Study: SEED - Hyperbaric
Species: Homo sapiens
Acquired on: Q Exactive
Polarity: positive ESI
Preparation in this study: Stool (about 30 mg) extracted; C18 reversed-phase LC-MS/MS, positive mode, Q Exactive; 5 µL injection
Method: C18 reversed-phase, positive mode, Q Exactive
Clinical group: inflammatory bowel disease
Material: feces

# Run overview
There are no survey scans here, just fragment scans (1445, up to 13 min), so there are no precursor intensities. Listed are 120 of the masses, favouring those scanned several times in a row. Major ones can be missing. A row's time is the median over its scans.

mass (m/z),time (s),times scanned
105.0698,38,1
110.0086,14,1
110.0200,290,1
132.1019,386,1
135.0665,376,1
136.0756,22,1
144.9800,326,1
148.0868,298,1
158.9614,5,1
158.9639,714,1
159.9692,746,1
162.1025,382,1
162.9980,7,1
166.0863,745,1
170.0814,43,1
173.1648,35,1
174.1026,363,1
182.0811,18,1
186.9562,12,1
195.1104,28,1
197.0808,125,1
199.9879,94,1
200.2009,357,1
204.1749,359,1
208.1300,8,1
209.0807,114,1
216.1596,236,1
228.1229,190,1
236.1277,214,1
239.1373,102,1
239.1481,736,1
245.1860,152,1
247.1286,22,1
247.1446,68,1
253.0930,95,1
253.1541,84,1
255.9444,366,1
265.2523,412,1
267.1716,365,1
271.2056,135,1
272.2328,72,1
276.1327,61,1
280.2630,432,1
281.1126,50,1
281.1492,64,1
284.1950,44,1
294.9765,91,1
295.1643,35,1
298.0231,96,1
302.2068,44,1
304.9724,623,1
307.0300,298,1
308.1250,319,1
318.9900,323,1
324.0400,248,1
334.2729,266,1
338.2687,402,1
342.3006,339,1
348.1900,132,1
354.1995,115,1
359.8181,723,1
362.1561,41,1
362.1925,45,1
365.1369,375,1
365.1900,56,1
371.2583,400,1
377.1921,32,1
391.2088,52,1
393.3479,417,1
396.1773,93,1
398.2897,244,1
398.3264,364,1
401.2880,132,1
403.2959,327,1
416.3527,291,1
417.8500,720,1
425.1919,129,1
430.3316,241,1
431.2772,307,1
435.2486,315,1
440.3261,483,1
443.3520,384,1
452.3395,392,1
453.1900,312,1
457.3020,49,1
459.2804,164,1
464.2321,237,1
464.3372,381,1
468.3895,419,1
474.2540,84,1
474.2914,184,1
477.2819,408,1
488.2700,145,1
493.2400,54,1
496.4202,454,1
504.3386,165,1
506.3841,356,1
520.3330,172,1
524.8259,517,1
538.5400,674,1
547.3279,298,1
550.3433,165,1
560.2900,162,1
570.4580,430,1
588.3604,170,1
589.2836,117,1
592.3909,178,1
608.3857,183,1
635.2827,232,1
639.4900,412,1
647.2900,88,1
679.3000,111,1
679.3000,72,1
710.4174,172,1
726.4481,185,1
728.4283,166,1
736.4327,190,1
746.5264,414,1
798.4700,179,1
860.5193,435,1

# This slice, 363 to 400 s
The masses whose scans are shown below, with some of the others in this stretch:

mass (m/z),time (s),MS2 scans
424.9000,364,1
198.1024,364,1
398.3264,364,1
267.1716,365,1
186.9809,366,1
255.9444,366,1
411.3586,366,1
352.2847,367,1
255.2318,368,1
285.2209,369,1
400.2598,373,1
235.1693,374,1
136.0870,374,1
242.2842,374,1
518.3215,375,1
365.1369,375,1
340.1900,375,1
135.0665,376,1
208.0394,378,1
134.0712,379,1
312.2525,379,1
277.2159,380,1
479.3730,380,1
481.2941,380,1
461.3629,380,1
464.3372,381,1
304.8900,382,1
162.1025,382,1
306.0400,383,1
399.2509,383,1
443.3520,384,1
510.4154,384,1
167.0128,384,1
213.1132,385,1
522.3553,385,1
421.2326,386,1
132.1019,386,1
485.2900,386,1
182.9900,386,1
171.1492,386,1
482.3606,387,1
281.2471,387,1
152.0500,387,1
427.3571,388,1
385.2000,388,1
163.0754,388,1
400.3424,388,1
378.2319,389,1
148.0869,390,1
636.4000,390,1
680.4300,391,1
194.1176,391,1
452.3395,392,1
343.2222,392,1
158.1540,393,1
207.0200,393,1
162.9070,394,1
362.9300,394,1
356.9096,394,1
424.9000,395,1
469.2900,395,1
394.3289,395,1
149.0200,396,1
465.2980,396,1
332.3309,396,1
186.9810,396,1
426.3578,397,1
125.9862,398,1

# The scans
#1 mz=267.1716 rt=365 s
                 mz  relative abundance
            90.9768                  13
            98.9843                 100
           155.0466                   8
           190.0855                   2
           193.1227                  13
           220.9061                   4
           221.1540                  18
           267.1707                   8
Best ion formula, uncertain: C12H28O4P+. The call may need more than this one scan.
Chance of each structure for C12H27O4P [M+H]+:
- Tributyl phosphate, CCCCOP(=O)(OCCCC)OCCCC (0.48)
- Triisobutyl phosphate, CC(C)COP(=O)(OCC(C)C)OCC(C)C (0.04)
- not listed (0.48)
Peak formulas, by exact mass:
- 98.9843 = H4O4P+
- 155.0466 = C4H12O4P+
- 267.1707 = C12H28O4P+ precursor

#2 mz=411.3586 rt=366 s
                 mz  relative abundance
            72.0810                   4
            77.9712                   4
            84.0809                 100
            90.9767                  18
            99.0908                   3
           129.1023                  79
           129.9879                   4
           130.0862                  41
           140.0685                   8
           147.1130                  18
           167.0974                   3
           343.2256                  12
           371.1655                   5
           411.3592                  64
C24H47N2O3+; most likely C24H46N2O3 as [M+H]+. No structure assigned. Likely class: Carboxylic acids and derivatives.
Peak formulas, by exact mass:
- 84.0809 = C5H10N+
- 129.1023 = C6H13N2O+
- 130.0862 = C6H12NO2+
- 147.1130 = C6H15N2O2+
- 411.3592 = C24H47N2O3+ precursor

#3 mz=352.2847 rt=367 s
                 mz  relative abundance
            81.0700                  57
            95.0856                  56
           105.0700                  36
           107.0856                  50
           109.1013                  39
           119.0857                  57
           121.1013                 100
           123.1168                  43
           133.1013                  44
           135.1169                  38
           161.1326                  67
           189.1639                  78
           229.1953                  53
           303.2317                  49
C21H38NO3+; most likely C21H34O3 as [M+NH4]+. No structure assigned.
Peak formulas, by exact mass:
- 81.0700 = C6H9+
- 95.0856 = C7H11+
- 105.0700 = C8H9+
- 107.0856 = C8H11+
- 109.1013 = C8H13+
- 119.0857 = C9H11+
- 121.1013 = C9H13+
- 123.1168 = C9H15+
- 133.1013 = C10H13+
- 135.1169 = C10H15+
- 161.1326 = C12H17+
- 189.1639 = C14H21+
- 303.2317 = C20H31O2+

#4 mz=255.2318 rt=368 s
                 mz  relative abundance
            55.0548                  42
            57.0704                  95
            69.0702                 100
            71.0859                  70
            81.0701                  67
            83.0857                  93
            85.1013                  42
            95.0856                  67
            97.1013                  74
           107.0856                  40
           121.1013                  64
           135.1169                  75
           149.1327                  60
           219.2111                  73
Ion formula C16H31O2+; adduct and structure open.
Peak formulas, by exact mass:
- 55.0548 = C4H7+
- 57.0704 = C4H9+
- 69.0702 = C5H9+
- 71.0859 = C5H11+
- 81.0701 = C6H9+
- 83.0857 = C6H11+
- 85.1013 = C6H13+
- 95.0856 = C7H11+
- 97.1013 = C7H13+
- 107.0856 = C8H11+
- 121.1013 = C9H13+
- 135.1169 = C10H15+
- 219.2111 = C16H27+

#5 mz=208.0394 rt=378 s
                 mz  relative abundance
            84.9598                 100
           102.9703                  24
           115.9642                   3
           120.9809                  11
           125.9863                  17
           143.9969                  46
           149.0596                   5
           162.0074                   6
Likely calcium adduct ion: CaC7H10N3O2+.

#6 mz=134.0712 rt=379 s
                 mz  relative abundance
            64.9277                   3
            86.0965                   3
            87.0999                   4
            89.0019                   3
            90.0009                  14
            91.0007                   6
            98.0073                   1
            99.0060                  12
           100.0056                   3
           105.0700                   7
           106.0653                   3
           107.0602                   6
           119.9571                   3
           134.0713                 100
Ion formula C7H8N3+; adduct and structure open. A better scan would help confirm this.

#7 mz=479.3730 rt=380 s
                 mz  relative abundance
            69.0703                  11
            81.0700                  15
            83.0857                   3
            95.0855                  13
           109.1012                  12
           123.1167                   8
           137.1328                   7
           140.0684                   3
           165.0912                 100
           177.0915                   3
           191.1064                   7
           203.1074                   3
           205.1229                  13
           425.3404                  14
[M+H]+ of C29H50O5; a weak lead is Cc1c(C)c2c(c(C)c1O)CCC(C)(CCCC(C)CCCC(C)(O)CCC(O)C(C)(C)O)O2 or something close to it.
Chance of each structure for C29H50O5 [M+H]+:
- Cc1c(C)c2c(c(C)c1O)CCC(C)(CCCC(C)CCCC(C)(O)CCC(O)C(C)(C)O)O2 (0.12)
- CCC(O)C(O)CCC(C)(O)CCCC(C)CCCC1(C)CCc2c(C)c(O)c(C)c(C)c2O1 (0.06)
- Cc1c(C)c2c(c(C)c1O)CCC(C)(CCCC(CO)CCCC(CO)CCCC(C)CO)O2 (0.04)
- not listed (0.78)
Peak formulas, by exact mass:
- 69.0703 = C5H9+
- 81.0700 = C6H9+
- 95.0855 = C7H11+
- 109.1012 = C8H13+
- 123.1167 = C9H15+
- 137.1328 = C10H17+
- 165.0912 = C10H13O2+
- 191.1064 = C12H15O2+
- 205.1229 = C13H17O2+
- 425.3404 = C29H45O2+

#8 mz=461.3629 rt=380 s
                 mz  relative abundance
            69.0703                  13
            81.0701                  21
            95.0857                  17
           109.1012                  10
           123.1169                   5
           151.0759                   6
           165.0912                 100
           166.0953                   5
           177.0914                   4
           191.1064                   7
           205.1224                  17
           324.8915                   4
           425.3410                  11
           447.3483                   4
Appears at about the same time as scan 7, and together they fit one molecule, C29H50O5, as [M+H]+ there and [M+H-H2O]+ here. Going by this scan only: [M+H]+ of C29H48O4; a weak lead is 13'-carboxy-alpha-tocopherol, Cc1c(C)c2c(c(C)c1O)CCC(C)(CCCC(C)CCCC(C)CCCC(C)C(=O)O)O2 or something close to it.
Chance of each structure for C29H48O4 [M+H]+:
- 13'-carboxy-alpha-tocopherol, Cc1c(C)c2c(c(C)c1O)CCC(C)(CCCC(C)CCCC(C)CCCC(C)C(=O)O)O2 (0.32)
- not listed (0.68)
Peak formulas, by exact mass:
- 69.0703 = C5H9+
- 81.0701 = C6H9+
- 95.0857 = C7H11+
- 109.1012 = C8H13+
- 123.1169 = C9H15+
- 151.0759 = C9H11O2+
- 165.0912 = C10H13O2+
- 177.0914 = C11H13O2+
- 191.1064 = C12H15O2+
- 205.1224 = C13H17O2+
- 425.3410 = C29H45O2+
- 447.3483 = C28H47O4+

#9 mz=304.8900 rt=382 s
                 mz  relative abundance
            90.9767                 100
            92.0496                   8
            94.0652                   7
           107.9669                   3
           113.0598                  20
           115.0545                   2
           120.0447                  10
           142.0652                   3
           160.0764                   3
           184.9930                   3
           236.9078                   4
Likely inorganic or metal-containing ion.

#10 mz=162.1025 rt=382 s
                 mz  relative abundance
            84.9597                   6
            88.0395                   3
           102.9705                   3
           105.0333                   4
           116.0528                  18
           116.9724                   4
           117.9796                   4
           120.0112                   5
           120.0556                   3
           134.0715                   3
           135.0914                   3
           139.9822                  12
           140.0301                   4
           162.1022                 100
Likely inorganic or metal-containing ion. A better scan would help confirm this.

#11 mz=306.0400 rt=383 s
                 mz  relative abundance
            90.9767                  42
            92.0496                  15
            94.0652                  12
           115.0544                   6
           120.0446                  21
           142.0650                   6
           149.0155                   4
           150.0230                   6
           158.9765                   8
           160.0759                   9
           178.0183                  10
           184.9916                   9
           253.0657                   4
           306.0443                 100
Fragments with one fitting formula: 94.0652 C6H8N+, 92.0496 C6H6N+.

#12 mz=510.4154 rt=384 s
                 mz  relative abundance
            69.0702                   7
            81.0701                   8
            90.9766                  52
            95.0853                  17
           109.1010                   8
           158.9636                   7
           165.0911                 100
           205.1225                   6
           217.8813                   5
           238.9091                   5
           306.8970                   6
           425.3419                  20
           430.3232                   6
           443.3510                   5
Best ion formula, uncertain: C30H56NO5+.
Peak formulas, by exact mass:
- 69.0702 = C5H9+
- 81.0701 = C6H9+
- 95.0853 = C7H11+
- 109.1010 = C8H13+
- 165.0911 = C10H13O2+
- 205.1225 = C13H17O2+
- 425.3419 = C29H45O2+
- 443.3510 = C29H47O3+

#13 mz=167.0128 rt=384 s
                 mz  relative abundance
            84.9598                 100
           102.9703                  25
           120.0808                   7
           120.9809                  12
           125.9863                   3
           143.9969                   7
Likely inorganic or metal-containing ion.

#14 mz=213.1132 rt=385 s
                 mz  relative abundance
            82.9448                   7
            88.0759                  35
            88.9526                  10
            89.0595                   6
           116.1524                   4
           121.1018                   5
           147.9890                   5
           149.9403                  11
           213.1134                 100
Fragments with one fitting formula: 121.1018 C9H13+, 89.0595 C4H9O2+, 88.0759 C4H10NO+.

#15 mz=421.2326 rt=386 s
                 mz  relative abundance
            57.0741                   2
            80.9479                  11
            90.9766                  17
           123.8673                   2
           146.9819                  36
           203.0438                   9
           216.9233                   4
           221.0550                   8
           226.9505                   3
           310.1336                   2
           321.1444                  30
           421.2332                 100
Likely Tri(butoxyethyl)phosphate, CCCCOCCOP(=O)(OCCOCCCC)OCCOCCCC (C18H39O7P, [M+Na]+).
Chance of each structure for C18H39O7P [M+Na]+:
- Tri(butoxyethyl)phosphate, CCCCOCCOP(=O)(OCCOCCCC)OCCOCCCC (0.86)
- not listed (0.14)
Peak formulas, by exact mass:
- 146.9819 = C2H5NaO4P+
- 203.0438 = C6H13NaO4P+
- 221.0550 = C6H15NaO5P+
- 321.1444 = C12H27NaO6P+
- 421.2332 = C18H39NaO7P+ precursor

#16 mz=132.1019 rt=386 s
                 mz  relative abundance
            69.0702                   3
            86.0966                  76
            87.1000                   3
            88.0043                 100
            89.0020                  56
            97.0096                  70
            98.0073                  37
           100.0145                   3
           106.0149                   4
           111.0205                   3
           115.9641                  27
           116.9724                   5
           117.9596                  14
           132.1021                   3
Ion formula C6H14NO2+; adduct and structure open. Much of the strong signal is not assigned to this ion.

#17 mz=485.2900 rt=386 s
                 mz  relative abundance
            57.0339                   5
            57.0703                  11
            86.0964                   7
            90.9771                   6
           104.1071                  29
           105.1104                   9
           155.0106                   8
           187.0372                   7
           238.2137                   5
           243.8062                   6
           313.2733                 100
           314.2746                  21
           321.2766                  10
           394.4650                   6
Likely the lipid LPG 16:0 (C22H45O9P, [M+H]+).
Peak formulas, by exact mass:
- 57.0339 = C3H5O+
- 57.0703 = C4H9+
- 155.0106 = C3H8O5P+
- 187.0372 = C4H12O6P+
- 313.2733 = C19H37O3+

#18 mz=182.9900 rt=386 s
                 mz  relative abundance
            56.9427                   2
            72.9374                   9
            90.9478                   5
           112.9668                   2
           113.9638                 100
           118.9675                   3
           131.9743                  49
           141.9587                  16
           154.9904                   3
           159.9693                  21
Likely inorganic or metal-containing ion.

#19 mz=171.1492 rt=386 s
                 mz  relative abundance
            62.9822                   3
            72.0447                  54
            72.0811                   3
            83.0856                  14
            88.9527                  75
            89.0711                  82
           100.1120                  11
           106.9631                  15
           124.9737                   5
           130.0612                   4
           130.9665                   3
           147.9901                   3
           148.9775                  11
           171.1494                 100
C9H19N2O+; most likely C9H18N2O as [M+H]+. No structure assigned.
Chance of each structure for C9H18N2O [M+H]+:
- 3-Cyclohexyl-1,1-dimethylurea, CN(C)C(=O)NC1CCCCC1 (0.32)
- 1-Cyclohexyl-3-ethylurea, CCNC(=O)NC1CCCCC1 (0.04)
- not listed (0.64)
Peak formulas, by exact mass:
- 72.0447 = C3H6NO+
- 83.0856 = C6H11+
- 89.0711 = C3H9N2O+
- 100.1120 = C6H14N+
- 171.1494 = C9H19N2O+ precursor

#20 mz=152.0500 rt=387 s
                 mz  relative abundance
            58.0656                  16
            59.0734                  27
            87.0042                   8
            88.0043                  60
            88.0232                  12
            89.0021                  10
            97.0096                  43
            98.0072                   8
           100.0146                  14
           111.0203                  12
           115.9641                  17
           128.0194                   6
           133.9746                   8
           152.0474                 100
Fragments with one fitting formula: 58.0656 C3H8N+.

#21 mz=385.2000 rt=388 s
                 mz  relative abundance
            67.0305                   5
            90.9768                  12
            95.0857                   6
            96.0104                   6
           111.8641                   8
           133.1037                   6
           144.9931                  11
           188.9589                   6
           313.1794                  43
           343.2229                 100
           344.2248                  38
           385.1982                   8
Best ion formula, uncertain: C18H34NaO5S+. This ion alone may not settle the call. Much of the strong signal is not assigned to this ion.

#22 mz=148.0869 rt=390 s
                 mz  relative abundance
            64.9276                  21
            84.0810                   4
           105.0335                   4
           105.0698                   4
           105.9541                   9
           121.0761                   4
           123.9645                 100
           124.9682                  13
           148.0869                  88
Best ion formula, uncertain: C8H10N3+. A better scan would help confirm this. Much of the strong signal is not assigned to this ion.

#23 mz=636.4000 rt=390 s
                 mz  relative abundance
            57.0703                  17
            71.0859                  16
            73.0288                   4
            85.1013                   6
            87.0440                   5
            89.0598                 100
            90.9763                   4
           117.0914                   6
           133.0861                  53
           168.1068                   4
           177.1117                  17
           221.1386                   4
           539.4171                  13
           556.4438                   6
C28H62NO12S+; most likely C28H58O12S as [M+NH4]+. No structure assigned.
Chance of each structure for C28H58O12S [M+NH4]+:
- CCCCCCCCCCCCOCCOCCOCCOCCOCCOCCOCCOCCOS(=O)(=O)O (0.50)
- not listed (0.50)
Peak formulas, by exact mass:
- 57.0703 = C4H9+
- 71.0859 = C5H11+
- 73.0288 = C3H5O2+
- 85.1013 = C6H13+
- 87.0440 = C4H7O2+
- 89.0598 = C4H9O2+
- 117.0914 = C6H13O2+
- 133.0861 = C6H13O3+
- 177.1117 = C8H17O4+
- 221.1386 = C10H21O5+
- 539.4171 = C28H59O9+

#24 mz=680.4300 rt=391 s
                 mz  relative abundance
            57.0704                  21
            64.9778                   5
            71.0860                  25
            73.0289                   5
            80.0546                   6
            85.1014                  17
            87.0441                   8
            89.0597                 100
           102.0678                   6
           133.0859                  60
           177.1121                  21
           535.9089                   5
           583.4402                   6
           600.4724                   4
Fragments with one fitting formula: 89.0597 C4H9O2+, 87.0441 C4H7O2+, 85.1014 C6H13+, 73.0289 C3H5O2+, 71.0860 C5H11+, 57.0704 C4H9+.

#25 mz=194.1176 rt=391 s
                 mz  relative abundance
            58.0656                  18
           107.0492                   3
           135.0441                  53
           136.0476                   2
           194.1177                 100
Tentatively (4-carboxyphenyl)methyl-trimethylazanium, C[N+](C)(C)Cc1ccc(C(=O)O)cc1 (C11H16NO2, [M]+).
Chance of each structure for C11H16NO2 [M]+:
- (4-carboxyphenyl)methyl-trimethylazanium, C[N+](C)(C)Cc1ccc(C(=O)O)cc1 (0.58)
- (3-carboxyphenyl)methyl-trimethylazanium, C[N+](C)(C)Cc1cccc(C(=O)O)c1 (0.06)
- not listed (0.36)
Peak formulas, by exact mass:
- 58.0656 = C3H8N+
- 107.0492 = C7H7O+
- 135.0441 = C8H7O2+
- 194.1177 = C11H16NO2+ precursor

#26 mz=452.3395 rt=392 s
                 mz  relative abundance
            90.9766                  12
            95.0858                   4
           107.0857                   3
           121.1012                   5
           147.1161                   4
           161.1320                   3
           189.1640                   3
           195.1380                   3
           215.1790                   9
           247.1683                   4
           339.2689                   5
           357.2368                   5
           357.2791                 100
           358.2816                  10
C26H46NO5+; most likely C26H42O5 as [M+NH4]+. No structure assigned.
Chance of each structure for C26H42O5 [M+NH4]+:
- CC(=O)OC1CCC2(C)C(CCC3C2CC(O)C2(C)C(C(C)CCC(=O)O)CCC32)C1 (0.25)
- CC(=O)OC1CCC2(C)C(C1)CC(O)C1C2CCC2(C)C(C(C)CCC(=O)O)CCC12 (0.13)
- CC(=O)OC1CC2CC(O)CCC2(C)C2CCC3(C)C(C(C)CCC(=O)O)CCC3C12 (0.13)
- CC(=O)OC1CC2C(CCC3CC(O)CCC32C)C2CCC(C(C)CCC(=O)O)C12C (0.07)
- not listed (0.42)
Peak formulas, by exact mass:
- 95.0858 = C7H11+
- 121.1012 = C9H13+
- 215.1790 = C16H23+
- 339.2689 = C24H35O+
- 357.2791 = C24H37O2+

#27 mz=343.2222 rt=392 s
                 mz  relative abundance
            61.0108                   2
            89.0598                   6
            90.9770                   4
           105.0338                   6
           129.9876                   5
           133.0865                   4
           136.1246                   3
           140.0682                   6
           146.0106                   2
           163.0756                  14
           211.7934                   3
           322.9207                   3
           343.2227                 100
Best ion formula, uncertain: C20H32NaO3+. A better scan would help confirm this.
Chance of each structure for C20H32O3 [M+Na]+:
- Grindelic acid, CC1=CCC2C(C)(C)CCCC2(C)C12CCC(C)(CC(=O)O)O2 (0.37)
- not listed (0.63)
Peak formulas, by exact mass:
- 105.0338 = C7H5O+
- 163.0756 = C10H11O2+
- 343.2227 = C20H32NaO3+ precursor

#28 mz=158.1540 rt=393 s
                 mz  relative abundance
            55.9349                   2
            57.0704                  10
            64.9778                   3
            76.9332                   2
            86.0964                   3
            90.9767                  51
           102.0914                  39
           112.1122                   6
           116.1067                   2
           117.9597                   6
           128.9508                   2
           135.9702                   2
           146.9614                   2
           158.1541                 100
C9H20NO+; most likely C9H19NO as [M+H]+. No structure assigned.

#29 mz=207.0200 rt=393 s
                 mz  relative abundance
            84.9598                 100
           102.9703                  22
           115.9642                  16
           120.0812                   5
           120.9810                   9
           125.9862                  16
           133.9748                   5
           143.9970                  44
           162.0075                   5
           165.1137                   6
Likely calcium adduct ion: CaC8H9NO3+.

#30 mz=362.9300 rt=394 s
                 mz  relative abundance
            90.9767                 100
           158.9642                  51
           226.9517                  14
Likely salt cluster ion.

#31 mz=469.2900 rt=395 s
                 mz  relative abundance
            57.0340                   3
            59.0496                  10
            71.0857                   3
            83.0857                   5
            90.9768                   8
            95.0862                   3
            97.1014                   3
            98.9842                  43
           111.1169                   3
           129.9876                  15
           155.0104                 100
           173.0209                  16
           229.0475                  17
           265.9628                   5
Likely the lipid LPG O-16:1 (C22H45O8P, [M+H]+).
Peak formulas, by exact mass:
- 59.0496 = C3H7O+
- 83.0857 = C6H11+
- 98.9842 = H4O4P+
- 155.0104 = C3H8O5P+
- 173.0209 = C3H10O6P+
- 229.0475 = C6H14O7P+

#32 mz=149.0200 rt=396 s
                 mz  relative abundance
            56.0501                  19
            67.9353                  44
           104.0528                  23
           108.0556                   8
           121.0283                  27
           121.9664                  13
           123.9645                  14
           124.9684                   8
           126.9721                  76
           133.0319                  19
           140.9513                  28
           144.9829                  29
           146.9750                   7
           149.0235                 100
Likely inorganic or metal-containing ion. A better scan would help confirm this.

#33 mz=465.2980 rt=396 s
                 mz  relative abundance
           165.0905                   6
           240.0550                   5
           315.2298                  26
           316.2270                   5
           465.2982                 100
Best ion formula, uncertain: C28H42NaO4+.
Chance of each structure for C28H42O4 [M+Na]+:
- atomaric acid, COc1cc(C)c(O)c(CC2(C)C(C)CCC3(C)C(CCC(=O)O)C(=C(C)C)CCC23)c1 (0.22)
- not listed (0.78)
Peak formulas, by exact mass:
- 165.0905 = C10H13O2+
- 315.2298 = C19H32NaO2+
- 465.2982 = C28H42NaO4+ precursor

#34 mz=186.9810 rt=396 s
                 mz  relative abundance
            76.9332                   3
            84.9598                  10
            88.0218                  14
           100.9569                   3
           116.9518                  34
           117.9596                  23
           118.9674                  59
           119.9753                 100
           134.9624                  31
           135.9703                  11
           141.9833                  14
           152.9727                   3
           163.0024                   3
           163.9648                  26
Likely inorganic or metal-containing ion.

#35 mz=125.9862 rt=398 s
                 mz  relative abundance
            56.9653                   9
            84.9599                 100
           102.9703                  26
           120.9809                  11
Likely calcium adduct ion: CaC3H4NO2+.

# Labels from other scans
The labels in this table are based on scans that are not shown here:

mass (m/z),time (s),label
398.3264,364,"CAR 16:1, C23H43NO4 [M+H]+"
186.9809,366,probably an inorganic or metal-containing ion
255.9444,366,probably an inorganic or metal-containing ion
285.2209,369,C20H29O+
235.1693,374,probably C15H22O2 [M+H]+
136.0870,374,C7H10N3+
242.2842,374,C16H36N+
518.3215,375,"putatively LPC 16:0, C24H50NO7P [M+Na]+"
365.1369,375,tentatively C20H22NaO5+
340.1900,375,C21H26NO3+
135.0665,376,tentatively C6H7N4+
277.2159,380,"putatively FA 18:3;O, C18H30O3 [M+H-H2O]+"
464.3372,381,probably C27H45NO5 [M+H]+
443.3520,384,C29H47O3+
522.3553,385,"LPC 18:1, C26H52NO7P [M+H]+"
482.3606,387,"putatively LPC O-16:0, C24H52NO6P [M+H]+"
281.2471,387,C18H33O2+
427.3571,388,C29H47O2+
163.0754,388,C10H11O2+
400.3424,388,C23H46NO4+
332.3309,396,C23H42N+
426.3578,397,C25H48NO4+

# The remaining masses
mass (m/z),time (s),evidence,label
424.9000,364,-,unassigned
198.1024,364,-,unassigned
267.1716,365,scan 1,tentatively C12H28O4P+
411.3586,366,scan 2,probably C24H46N2O3 [M+H]+
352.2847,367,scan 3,probably C21H34O3 [M+NH4]+
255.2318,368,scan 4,C16H31O2+
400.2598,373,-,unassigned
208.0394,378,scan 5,probably a calcium adduct ion
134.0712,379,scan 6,probably C7H8N3+
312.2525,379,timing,probably [M+NH4]+ of the molecule that gives 277.2159 (putatively FA 18:3;O)
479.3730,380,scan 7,"tentatively Cc1c(C)c2c(c(C)c1O)CCC(C)(CCCC(C)CCCC(C)(O)CCC(O)C(C)(C)O)O2 or an isomer, C29H50O5 [M+H]+"
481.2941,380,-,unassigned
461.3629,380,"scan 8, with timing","tentatively 13'-carboxy-alpha-tocopherol or an isomer, C29H48O4 [M+H]+, though it may just be [M+H-H2O]+ of the molecule that gives 479.3730 (C29H50O5)"
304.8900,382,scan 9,probably an inorganic or metal-containing ion
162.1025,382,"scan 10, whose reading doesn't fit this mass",unassigned
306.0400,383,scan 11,unassigned
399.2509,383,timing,"probably [M+H]+ of the molecule that gives 421.2326 (likely Tri(butoxyethyl)phosphate), usually a lab contaminant"
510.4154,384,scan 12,tentatively C30H56NO5+
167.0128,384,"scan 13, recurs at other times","probably an inorganic or metal-containing ion (perhaps background, or a peak's tail)"
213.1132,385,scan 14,unassigned
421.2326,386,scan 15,"likely Tri(butoxyethyl)phosphate, C18H39O7P [M+Na]+, usually a lab contaminant"
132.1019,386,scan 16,probably C6H14NO2+ (the spectrum may be mixed)
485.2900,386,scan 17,"likely LPG 16:0, C22H45O9P [M+H]+"
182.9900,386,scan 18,probably an inorganic or metal-containing ion
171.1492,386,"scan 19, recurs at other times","probably C9H18N2O [M+H]+ (perhaps background, or a peak's tail)"
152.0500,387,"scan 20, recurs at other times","unassigned (perhaps background, or a peak's tail)"
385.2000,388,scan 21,tentatively C18H34NaO5S+ (the spectrum may be mixed)
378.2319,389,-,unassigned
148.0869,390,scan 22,tentatively C8H10N3+ (the spectrum may be mixed)
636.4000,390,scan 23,probably C28H58O12S [M+NH4]+
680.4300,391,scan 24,unassigned
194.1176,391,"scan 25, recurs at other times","tentatively (4-carboxyphenyl)methyl-trimethylazanium, C11H16NO2 [M]+, usually a lab contaminant (perhaps background, or a peak's tail)"
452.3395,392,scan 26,probably C26H42O5 [M+NH4]+
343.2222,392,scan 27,tentatively C20H32NaO3+
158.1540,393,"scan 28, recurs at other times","probably C9H19NO [M+H]+ (perhaps background, or a peak's tail)"
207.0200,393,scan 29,probably a calcium adduct ion
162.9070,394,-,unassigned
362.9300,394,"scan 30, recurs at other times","probably a salt cluster ion (perhaps background, or a peak's tail)"
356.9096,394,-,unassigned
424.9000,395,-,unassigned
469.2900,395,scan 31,"likely LPG O-16:1, C22H45O8P [M+H]+"
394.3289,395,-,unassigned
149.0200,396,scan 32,probably an inorganic or metal-containing ion
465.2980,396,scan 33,tentatively C28H42NaO4+
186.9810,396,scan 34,probably an inorganic or metal-containing ion
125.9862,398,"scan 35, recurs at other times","probably a calcium adduct ion (perhaps background, or a peak's tail)"

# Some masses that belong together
- At 380 s, 2 masses probably come from one molecule, putatively FA 18:3;O (C18H30O3): 277.2159 [M+H-H2O]+ and 312.2525 [M+NH4]+.
- At 386 s, 2 masses probably come from one molecule, likely Tri(butoxyethyl)phosphate (C18H39O7P), usually a lab contaminant: 421.2326 [M+Na]+ and 399.2509 [M+H]+.